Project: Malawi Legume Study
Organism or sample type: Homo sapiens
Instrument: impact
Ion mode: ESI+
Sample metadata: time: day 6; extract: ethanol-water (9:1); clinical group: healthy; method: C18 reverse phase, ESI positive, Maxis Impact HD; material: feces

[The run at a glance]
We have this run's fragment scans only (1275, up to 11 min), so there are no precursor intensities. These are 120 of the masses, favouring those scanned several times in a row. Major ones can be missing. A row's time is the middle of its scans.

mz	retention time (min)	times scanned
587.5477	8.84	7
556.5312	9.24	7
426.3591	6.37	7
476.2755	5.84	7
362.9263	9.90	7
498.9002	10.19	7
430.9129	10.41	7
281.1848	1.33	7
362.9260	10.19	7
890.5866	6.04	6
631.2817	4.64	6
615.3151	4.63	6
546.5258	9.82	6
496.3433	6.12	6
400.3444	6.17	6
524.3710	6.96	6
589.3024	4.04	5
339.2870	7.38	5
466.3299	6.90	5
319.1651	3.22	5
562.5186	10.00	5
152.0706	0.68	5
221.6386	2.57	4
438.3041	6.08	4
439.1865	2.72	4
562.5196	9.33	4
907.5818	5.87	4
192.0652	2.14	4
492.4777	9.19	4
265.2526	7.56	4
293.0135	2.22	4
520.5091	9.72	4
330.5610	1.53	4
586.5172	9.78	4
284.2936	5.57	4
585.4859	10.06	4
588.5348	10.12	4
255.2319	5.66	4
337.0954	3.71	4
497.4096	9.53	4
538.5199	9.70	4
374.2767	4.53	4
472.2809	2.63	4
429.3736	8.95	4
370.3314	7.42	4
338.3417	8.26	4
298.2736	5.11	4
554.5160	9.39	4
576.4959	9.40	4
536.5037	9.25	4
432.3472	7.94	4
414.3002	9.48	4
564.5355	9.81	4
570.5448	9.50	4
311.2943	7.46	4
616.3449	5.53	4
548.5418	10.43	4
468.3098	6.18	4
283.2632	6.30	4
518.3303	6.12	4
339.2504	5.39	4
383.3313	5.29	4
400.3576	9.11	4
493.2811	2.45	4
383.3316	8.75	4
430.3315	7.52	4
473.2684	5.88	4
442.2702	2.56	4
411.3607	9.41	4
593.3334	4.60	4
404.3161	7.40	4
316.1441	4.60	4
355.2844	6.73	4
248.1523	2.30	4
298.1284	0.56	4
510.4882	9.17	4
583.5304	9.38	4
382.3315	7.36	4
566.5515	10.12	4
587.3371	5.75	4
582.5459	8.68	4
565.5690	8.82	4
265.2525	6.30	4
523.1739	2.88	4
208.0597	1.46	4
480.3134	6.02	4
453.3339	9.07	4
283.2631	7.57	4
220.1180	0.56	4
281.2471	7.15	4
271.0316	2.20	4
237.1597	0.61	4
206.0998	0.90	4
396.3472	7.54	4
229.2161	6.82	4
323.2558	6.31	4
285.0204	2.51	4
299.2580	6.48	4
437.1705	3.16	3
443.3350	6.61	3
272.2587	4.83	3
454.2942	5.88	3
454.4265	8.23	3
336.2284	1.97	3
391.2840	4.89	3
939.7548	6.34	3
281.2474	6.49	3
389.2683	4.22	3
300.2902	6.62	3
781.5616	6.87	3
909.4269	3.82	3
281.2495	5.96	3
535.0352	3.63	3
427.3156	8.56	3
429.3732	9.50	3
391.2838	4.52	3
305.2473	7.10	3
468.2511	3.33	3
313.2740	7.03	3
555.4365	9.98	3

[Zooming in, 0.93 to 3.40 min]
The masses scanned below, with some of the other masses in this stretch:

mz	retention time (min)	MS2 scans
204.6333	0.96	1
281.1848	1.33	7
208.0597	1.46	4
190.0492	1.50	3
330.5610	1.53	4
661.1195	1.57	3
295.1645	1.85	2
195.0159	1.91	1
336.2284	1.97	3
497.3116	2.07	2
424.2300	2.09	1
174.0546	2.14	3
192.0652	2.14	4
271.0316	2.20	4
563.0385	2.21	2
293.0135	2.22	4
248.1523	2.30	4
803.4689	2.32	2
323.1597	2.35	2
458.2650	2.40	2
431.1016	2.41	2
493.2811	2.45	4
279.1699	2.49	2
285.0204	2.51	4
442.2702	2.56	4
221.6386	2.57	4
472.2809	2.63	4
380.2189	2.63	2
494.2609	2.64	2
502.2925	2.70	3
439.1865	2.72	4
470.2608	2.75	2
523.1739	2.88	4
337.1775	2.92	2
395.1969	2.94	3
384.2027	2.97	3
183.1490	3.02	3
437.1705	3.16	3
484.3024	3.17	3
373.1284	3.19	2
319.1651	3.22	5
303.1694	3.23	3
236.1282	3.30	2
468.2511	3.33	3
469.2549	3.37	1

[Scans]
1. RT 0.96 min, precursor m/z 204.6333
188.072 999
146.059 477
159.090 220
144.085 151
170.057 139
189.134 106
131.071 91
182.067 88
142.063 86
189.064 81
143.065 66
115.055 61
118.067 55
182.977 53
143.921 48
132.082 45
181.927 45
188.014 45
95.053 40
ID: Not annotated.

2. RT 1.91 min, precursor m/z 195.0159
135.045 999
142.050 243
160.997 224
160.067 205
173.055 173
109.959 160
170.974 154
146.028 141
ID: No annotation.

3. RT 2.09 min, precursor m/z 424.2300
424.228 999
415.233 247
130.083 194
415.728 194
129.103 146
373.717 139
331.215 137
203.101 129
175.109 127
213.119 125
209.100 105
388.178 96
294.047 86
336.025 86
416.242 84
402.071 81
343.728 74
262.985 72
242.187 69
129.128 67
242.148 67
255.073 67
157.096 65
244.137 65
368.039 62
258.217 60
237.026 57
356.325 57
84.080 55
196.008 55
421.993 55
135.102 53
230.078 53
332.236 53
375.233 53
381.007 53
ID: By mass alone: 135.102 C6H15O3+, 129.128 C8H17O+, 129.103 C6H13N2O+, 84.080 C5H10N+.

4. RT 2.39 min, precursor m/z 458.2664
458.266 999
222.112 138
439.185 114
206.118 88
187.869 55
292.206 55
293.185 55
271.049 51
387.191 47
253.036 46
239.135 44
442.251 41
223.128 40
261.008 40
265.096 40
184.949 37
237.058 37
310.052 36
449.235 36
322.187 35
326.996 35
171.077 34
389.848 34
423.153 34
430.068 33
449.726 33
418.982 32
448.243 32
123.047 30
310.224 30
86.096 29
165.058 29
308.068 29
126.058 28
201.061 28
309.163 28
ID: Ion formula probably C25H36N3O5+. This scan alone may not settle the call.

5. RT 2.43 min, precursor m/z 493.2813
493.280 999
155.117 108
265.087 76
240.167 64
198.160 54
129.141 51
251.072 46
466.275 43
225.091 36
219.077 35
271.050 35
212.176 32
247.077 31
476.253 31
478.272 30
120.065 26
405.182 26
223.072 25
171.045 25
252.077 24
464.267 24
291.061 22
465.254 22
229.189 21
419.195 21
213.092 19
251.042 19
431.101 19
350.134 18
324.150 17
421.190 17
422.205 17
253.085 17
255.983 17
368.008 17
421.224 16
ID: Tentatively O=C1C2c3cc(ccc3OC2c2ccc(O)cc2)C2CC(O)=NCCCN1CCCCNCCCN2 or a related isomer (C28H36N4O4, [M+H]+). This scan alone may not settle the call. Estimated probability 0.51.
Annotated peaks:
120.065 = C4H10NO3+
155.117 = C8H15N2O+
171.045 = C11H7O2+
198.160 = C10H20N3O+
212.176 = C11H22N3O+
213.092 = C14H13O2+
219.077 = C11H11N2O3+
223.072 = C10H11N2O4+
225.091 = C15H13O2+
251.072 = C16H11O3+
252.077 = C14H10N3O2+
253.085 = C16H13O3+
265.087 = C17H13O3+
405.182 = C24H25N2O4+ (loss of C4H12N2)
419.195 = C25H27N2O4+ (loss of C3H10N2)
421.224 = C24H29N4O3+ (loss of C4H8O)
422.205 = C24H28N3O4+ (loss of C4H9N)
476.253 = C28H34N3O4+ (loss of NH3)
493.280 = C28H37N4O4+ precursor
Possible structures for C28H36N4O4 [M+H]+ (probability):
O=C1C2c3cc(ccc3OC2c2ccc(O)cc2)C2CC(O)=NCCCN1CCCCNCCCN2 (34%)
O=C1CC2NCCCNCCCCN(CCCN1)C(=O)C1c3c(cccc32)OC1c1ccc(O)cc1 (10%)
O=C1CC2NCCCNCCCCN(CCCN1)C(=O)C=Cc1ccc(O)c(c1)Oc1ccc2cc1 (5%)
not listed (51%)

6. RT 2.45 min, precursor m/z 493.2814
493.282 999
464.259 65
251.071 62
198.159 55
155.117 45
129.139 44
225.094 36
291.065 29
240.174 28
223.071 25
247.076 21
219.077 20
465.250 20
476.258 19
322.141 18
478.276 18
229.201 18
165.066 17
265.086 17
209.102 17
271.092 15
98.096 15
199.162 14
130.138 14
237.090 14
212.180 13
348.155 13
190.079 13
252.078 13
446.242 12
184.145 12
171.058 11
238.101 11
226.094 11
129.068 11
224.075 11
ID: Composition C28H37N4O4+; not identified further. This scan alone may not settle the call. Estimated probability 0.95.
Annotated peaks:
98.096 = C6H12N+
129.139 = C7H17N2+
165.066 = C8H9N2O2+
184.145 = C9H18N3O+
198.159 = C10H20N3O+
219.077 = C11H11N2O3+
223.071 = C10H11N2O4+
226.094 = C10H14N2O4+•
229.201 = C11H25N4O+
237.090 = C16H13O2+
240.174 = C17H22N+
247.076 = C17H11O2+
251.071 = C16H11O3+
252.078 = C14H10N3O2+
265.086 = C17H13O3+
291.065 = C18H11O4+
322.141 = C18H18N4O2+•
446.242 = C27H32N3O3+ (loss of CH5NO)
465.250 = C26H33N4O4+ (loss of C2H4)
493.282 = C28H37N4O4+ precursor

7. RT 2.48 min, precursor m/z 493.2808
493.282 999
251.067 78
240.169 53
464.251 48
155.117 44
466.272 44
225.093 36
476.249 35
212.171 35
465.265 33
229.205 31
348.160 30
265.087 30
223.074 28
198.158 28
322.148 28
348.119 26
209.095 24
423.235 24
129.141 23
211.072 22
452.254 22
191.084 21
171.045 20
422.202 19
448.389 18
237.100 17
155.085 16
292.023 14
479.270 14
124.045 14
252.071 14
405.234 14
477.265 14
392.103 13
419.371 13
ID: Composition C28H37N4O4+; not identified further. This scan alone may not settle the call.

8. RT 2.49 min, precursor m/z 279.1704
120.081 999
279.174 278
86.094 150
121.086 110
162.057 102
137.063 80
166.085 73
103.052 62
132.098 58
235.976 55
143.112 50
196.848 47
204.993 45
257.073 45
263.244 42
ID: Tentatively Phenylalanylisoleucine, CCC(C)C(NC(=O)C(N)Cc1ccccc1)C(=O)O or a related isomer (C15H22N2O3, [M+H]+). Estimated probability 0.52. Likely class: Carboxylic acids and derivatives. This scan alone may not settle the call.
Annotated peaks:
120.081 = C8H10N+

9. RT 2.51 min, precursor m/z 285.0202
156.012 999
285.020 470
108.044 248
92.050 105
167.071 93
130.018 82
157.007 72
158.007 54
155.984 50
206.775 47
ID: Likely Sulfachloropyridazine, Nc1ccc(S(=O)(=O)Nc2ccc(Cl)nn2)cc1 (C10H9ClN4O2S, [M+H]+). Estimated probability 0.85. Likely class: Benzene and substituted derivatives.
Annotated peaks:
92.050 = C6H6N+ from *c1ccc(N)cc1
108.044 = C6H6NO+
155.984 = C6H3ClNO2+
156.012 = C6H6NO2S+ from *S(=O)(=O)c1ccc(N)cc1
157.007 = C5H5N2O2S+
285.020 = C10H10ClN4O2S+ precursor
Possible structures for C10H9ClN4O2S [M+H]+ (probability):
Sulfachloropyridazine, Nc1ccc(S(=O)(=O)Nc2ccc(Cl)nn2)cc1 (85%)
Sulfaclozine, Nc1ccc(S(=O)(=O)Nc2cncc(Cl)n2)cc1 (4%)
not listed (11%)

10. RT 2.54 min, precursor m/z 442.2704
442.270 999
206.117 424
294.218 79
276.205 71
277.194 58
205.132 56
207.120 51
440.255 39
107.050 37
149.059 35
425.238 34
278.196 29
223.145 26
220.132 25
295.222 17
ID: Likely formula C25H35N3O4 ([M+H]+, ion C25H36N3O4+). Estimated probability 0.86. Likely class: Phenols.
Annotated peaks:
107.050 = C7H7O+
149.059 = C9H9O2+
206.117 = C12H16NO2+
220.132 = C13H18NO2+
223.145 = C12H19N2O2+
277.194 = C21H25+
294.218 = C16H28N3O2+
442.270 = C25H36N3O4+ precursor
Possible structures for C25H35N3O4 [M+H]+ (probability):
NCCCCN(CCCNC(=O)CCc1ccc(O)cc1)C(=O)CCc1ccc(O)cc1 (in silico) (11%)
O=C(CCc1ccc(O)cc1)NCCCCNCCCNC(=O)CCc1ccc(O)cc1 (in silico) (5%)
not listed (84%)

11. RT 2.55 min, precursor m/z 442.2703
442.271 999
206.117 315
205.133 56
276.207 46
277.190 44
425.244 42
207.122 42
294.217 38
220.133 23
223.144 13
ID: Likely formula C25H35N3O4 ([M+H]+, ion C25H36N3O4+). Estimated probability 0.88. Likely class: Phenols.
Annotated peaks:
205.133 = C12H17N2O+
206.117 = C12H16NO2+
220.133 = C13H18NO2+
223.144 = C12H19N2O2+
276.207 = C16H26N3O+
277.190 = C16H25N2O2+
294.217 = C16H28N3O2+
425.244 = C25H33N2O4+ (loss of NH3)
442.271 = C25H36N3O4+ precursor
Possible structures for C25H35N3O4 [M+H]+ (probability):
NCCCCN(CCCNC(=O)CCc1ccc(O)cc1)C(=O)CCc1ccc(O)cc1 (in silico) (11%)
O=C(CCc1ccc(O)cc1)NCCCCNCCCNC(=O)CCc1ccc(O)cc1 (in silico) (5%)
not listed (84%)

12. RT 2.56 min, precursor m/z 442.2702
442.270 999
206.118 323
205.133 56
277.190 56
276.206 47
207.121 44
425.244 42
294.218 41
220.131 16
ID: Likely formula C25H35N3O4 ([M+H]+, ion C25H36N3O4+). Estimated probability 0.88. Likely class: Phenols.
Annotated peaks:
205.133 = C12H17N2O+
206.118 = C12H16NO2+
276.206 = C16H26N3O+
277.190 = C16H25N2O2+
294.218 = C16H28N3O2+
425.244 = C25H33N2O4+ (loss of NH3)
442.270 = C25H36N3O4+ precursor
Possible structures for C25H35N3O4 [M+H]+ (probability):
NCCCCN(CCCNC(=O)CCc1ccc(O)cc1)C(=O)CCc1ccc(O)cc1 (in silico) (11%)
O=C(CCc1ccc(O)cc1)NCCCCNCCCNC(=O)CCc1ccc(O)cc1 (in silico) (5%)
not listed (84%)

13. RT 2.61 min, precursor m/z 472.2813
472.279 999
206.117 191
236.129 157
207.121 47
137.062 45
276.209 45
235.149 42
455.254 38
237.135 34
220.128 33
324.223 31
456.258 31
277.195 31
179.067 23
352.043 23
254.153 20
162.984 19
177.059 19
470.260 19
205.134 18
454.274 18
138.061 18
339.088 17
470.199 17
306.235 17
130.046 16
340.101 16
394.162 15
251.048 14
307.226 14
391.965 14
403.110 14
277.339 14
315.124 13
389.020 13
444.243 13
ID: Likely formula C26H37N3O5 ([M+H]+, ion C26H38N3O5+). Estimated probability 0.87. Likely class: Phenols. This scan alone may not settle the call.
Annotated peaks:
179.067 = C5H11N2O5+
205.134 = C12H17N2O+
206.117 = C12H16NO2+
220.128 = C8H18N3O4+
235.149 = C18H19+
236.129 = C13H18NO3+
254.153 = C17H20NO+
276.209 = C18H28O2+•
277.195 = C21H25+
307.226 = C19H31O3+
315.124 = C18H19O5+
455.254 = C26H35N2O5+ (loss of NH3)
472.279 = C26H38N3O5+ precursor

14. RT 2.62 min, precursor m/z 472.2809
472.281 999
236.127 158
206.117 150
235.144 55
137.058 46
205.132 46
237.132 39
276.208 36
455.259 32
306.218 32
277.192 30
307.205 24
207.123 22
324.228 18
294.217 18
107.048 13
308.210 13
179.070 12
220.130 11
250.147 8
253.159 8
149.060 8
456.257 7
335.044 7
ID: Ion formula probably C26H38N3O5+. Estimated probability 0.64.
Annotated peaks:
137.058 = C6H7N3O+•
149.060 = C9H9O2+
179.070 = C10H11O3+
205.132 = C12H17N2O+
206.117 = C12H16NO2+
220.130 = C8H18N3O4+
235.144 = C13H19N2O2+
236.127 = C13H18NO3+
253.159 = C18H21O+
276.208 = C16H26N3O+
277.192 = C16H25N2O2+
294.217 = C16H28N3O2+
306.218 = C17H28N3O2+
307.205 = C22H27O+
324.228 = C17H30N3O3+
472.281 = C26H38N3O5+ precursor
Possible structures for C26H37N3O5 [M+H]+ (probability):
COc1cc(CCC(=O)NCCCN(CCCCN)C(=O)CCc2ccc(O)cc2)ccc1O (in silico) (7%)
COc1cc(CCC(=O)NCCCCNCCCNC(=O)CCc2ccc(O)cc2)ccc1O (in silico) (3%)
not listed (90%)

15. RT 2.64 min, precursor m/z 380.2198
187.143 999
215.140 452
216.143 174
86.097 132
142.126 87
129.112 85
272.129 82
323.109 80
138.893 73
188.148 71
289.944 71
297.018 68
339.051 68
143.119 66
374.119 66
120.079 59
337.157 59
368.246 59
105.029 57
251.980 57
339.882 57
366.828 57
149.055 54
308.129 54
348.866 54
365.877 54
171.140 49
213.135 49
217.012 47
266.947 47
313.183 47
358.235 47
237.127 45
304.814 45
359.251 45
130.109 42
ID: Likely formula C19H29N3O5 ([M+H]+, ion C19H30N3O5+). This scan alone may not settle the call. Estimated probability 0.77.
Annotated peaks:
86.097 = C5H12N+
105.029 = C2H5N2O3+
187.143 = C9H19N2O2+
215.140 = C10H19N2O3+
237.127 = C17H17O+
272.129 = C16H18NO3+
Possible structures for C19H29N3O5 [M+H]+ (probability):
Thr-Ile-Phe, CCC(C)C(NC(=O)C(N)C(C)O)C(=O)NC(Cc1ccccc1)C(=O)O (14%)
Thr-Leu-Phe, CC(C)CC(NC(=O)C(N)C(C)O)C(=O)NC(Cc1ccccc1)C(=O)O (6%)
Ile-Thr-Phe, CCC(C)C(N)C(=O)NC(C(=O)NC(Cc1ccccc1)C(=O)O)C(C)O (3%)
not listed (77%)

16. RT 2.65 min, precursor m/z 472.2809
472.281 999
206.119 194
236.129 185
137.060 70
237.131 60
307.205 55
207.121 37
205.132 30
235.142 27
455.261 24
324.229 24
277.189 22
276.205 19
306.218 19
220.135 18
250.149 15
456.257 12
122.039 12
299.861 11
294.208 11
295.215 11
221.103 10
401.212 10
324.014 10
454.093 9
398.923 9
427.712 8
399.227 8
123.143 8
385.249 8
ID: Ion formula probably C26H38N3O5+. Estimated probability 0.64.
Annotated peaks:
137.060 = C8H9O2+
205.132 = C12H17N2O+
206.119 = C12H16NO2+
236.129 = C13H18NO3+
306.218 = C17H28N3O2+
307.205 = C22H27O+
385.249 = C23H33N2O3+ (loss of C3H5NO2)
399.227 = C23H31N2O4+ (loss of C3H7NO)
472.281 = C26H38N3O5+ precursor
Possible structures for C26H37N3O5 [M+H]+ (probability):
COc1cc(CCC(=O)NCCCN(CCCCN)C(=O)CCc2ccc(O)cc2)ccc1O (in silico) (7%)
COc1cc(CCC(=O)NCCCCNCCCNC(=O)CCc2ccc(O)cc2)ccc1O (in silico) (3%)
not listed (90%)

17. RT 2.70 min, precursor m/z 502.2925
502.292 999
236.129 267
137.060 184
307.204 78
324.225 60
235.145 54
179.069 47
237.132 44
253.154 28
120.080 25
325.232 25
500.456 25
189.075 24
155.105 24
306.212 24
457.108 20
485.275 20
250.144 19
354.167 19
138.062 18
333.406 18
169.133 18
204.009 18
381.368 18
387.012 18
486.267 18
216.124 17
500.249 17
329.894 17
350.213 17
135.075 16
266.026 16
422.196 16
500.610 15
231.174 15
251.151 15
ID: Ion formula probably C27H40N3O6+. This scan alone may not settle the call. Estimated probability 0.78.
Annotated peaks:
137.060 = C8H9O2+
169.133 = C9H17N2O+
216.124 = C10H18NO4+
231.174 = C16H23O+
235.145 = C13H19N2O2+
236.129 = C13H18NO3+
250.144 = C14H20NO3+
253.154 = C13H21N2O3+
325.232 = C14H33N2O6+
350.213 = C23H28NO2+
354.167 = C16H24N3O6+
502.292 = C27H40N3O6+ precursor

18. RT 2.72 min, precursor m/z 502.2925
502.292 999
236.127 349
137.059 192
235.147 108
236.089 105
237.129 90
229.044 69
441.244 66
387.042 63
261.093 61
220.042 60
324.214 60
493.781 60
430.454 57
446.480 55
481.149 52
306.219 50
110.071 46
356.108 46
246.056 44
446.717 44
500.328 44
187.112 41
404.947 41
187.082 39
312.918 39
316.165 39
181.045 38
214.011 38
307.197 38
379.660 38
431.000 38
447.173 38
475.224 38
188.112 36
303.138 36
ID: Ion formula probably C27H40N3O6+. This scan alone may not settle the call. Estimated probability 0.79.
Annotated peaks:
110.071 = C5H8N3+
137.059 = C8H9O2+
181.045 = C4H9N2O6+
187.112 = C13H15O+
214.011 = C6H4N3O6+
229.044 = C8H9N2O6+
235.147 = C18H19+
236.089 = C7H14N3O6+
236.127 = C13H18NO3+
316.165 = C17H22N3O3+
324.214 = C13H30N3O6+
502.292 = C27H40N3O6+ precursor

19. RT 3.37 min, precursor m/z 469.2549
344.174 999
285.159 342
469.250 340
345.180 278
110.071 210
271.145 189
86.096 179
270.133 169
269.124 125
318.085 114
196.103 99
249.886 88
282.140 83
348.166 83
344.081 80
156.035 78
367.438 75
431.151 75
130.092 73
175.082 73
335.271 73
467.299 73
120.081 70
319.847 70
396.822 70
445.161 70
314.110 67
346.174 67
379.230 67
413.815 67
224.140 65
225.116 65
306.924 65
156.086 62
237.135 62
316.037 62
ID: By mass alone: 120.081 C8H10N+, 110.071 C5H8N3+, 86.096 C5H12N+.

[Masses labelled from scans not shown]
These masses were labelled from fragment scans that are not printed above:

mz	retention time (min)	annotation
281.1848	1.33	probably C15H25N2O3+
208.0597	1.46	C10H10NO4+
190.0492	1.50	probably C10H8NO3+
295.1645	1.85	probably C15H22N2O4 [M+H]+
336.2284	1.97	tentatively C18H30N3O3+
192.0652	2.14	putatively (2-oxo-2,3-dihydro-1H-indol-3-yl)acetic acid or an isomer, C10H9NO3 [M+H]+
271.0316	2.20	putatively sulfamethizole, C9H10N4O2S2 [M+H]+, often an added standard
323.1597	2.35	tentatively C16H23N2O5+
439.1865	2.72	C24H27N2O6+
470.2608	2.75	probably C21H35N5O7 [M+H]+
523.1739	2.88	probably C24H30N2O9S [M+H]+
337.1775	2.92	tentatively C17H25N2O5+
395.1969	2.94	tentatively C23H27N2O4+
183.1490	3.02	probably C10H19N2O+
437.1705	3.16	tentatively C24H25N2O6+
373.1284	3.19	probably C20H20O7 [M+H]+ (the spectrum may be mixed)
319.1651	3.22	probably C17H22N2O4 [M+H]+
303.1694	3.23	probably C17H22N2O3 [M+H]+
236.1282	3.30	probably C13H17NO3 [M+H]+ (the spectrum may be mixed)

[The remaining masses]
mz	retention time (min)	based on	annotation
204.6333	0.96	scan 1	unlabelled
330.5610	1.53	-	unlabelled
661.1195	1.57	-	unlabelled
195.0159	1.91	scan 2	unlabelled
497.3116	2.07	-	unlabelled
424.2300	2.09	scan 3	unlabelled
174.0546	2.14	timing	probably [M+H-H2O]+ of the molecule that gives 192.0652 (putatively (2-oxo-2,3-dihydro-1H-indol-3-yl)acetic acid or an isomer)
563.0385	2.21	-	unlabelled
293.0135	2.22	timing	probably [M+Na]+ of the molecule that gives 271.0316 (putatively sulfamethizole), often an added standard
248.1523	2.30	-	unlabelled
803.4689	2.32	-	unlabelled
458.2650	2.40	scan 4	tentatively C25H36N3O5+
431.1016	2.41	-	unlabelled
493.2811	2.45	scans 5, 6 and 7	tentatively O=C1C2c3cc(ccc3OC2c2ccc(O)cc2)C2CC(O)=NCCCN1CCCCNCCCN2 or an isomer, C28H36N4O4 [M+H]+
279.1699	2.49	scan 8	tentatively Phenylalanylisoleucine or an isomer, C15H22N2O3 [M+H]+
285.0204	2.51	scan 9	likely Sulfachloropyridazine, C10H9ClN4O2S [M+H]+, often an added standard
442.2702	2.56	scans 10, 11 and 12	probably C25H35N3O4 [M+H]+
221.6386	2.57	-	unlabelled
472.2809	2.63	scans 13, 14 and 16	probably C26H37N3O5 [M+H]+
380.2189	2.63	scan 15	probably C19H29N3O5 [M+H]+
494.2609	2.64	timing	probably [M+Na]+ of the molecule that gives 472.2809 (C26H37N3O5)
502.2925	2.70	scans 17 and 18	tentatively C27H40N3O6+
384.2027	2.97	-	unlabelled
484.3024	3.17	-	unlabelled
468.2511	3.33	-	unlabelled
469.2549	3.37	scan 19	unlabelled

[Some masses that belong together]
- At 2.14 min, 2 masses probably come from one molecule, putatively (2-oxo-2,3-dihydro-1H-indol-3-yl)acetic acid or an isomer (C10H9NO3): 192.0652 [M+H]+ and 174.0546 [M+H-H2O]+.
- At 2.20 min, 2 masses probably come from one molecule, putatively sulfamethizole (C9H10N4O2S2), often an added standard: 271.0316 [M+H]+ and 293.0135 [M+Na]+.
- At 2.63 min, 2 masses probably come from one molecule, C26H37N3O5: 472.2809 [M+H]+ and 494.2609 [M+Na]+.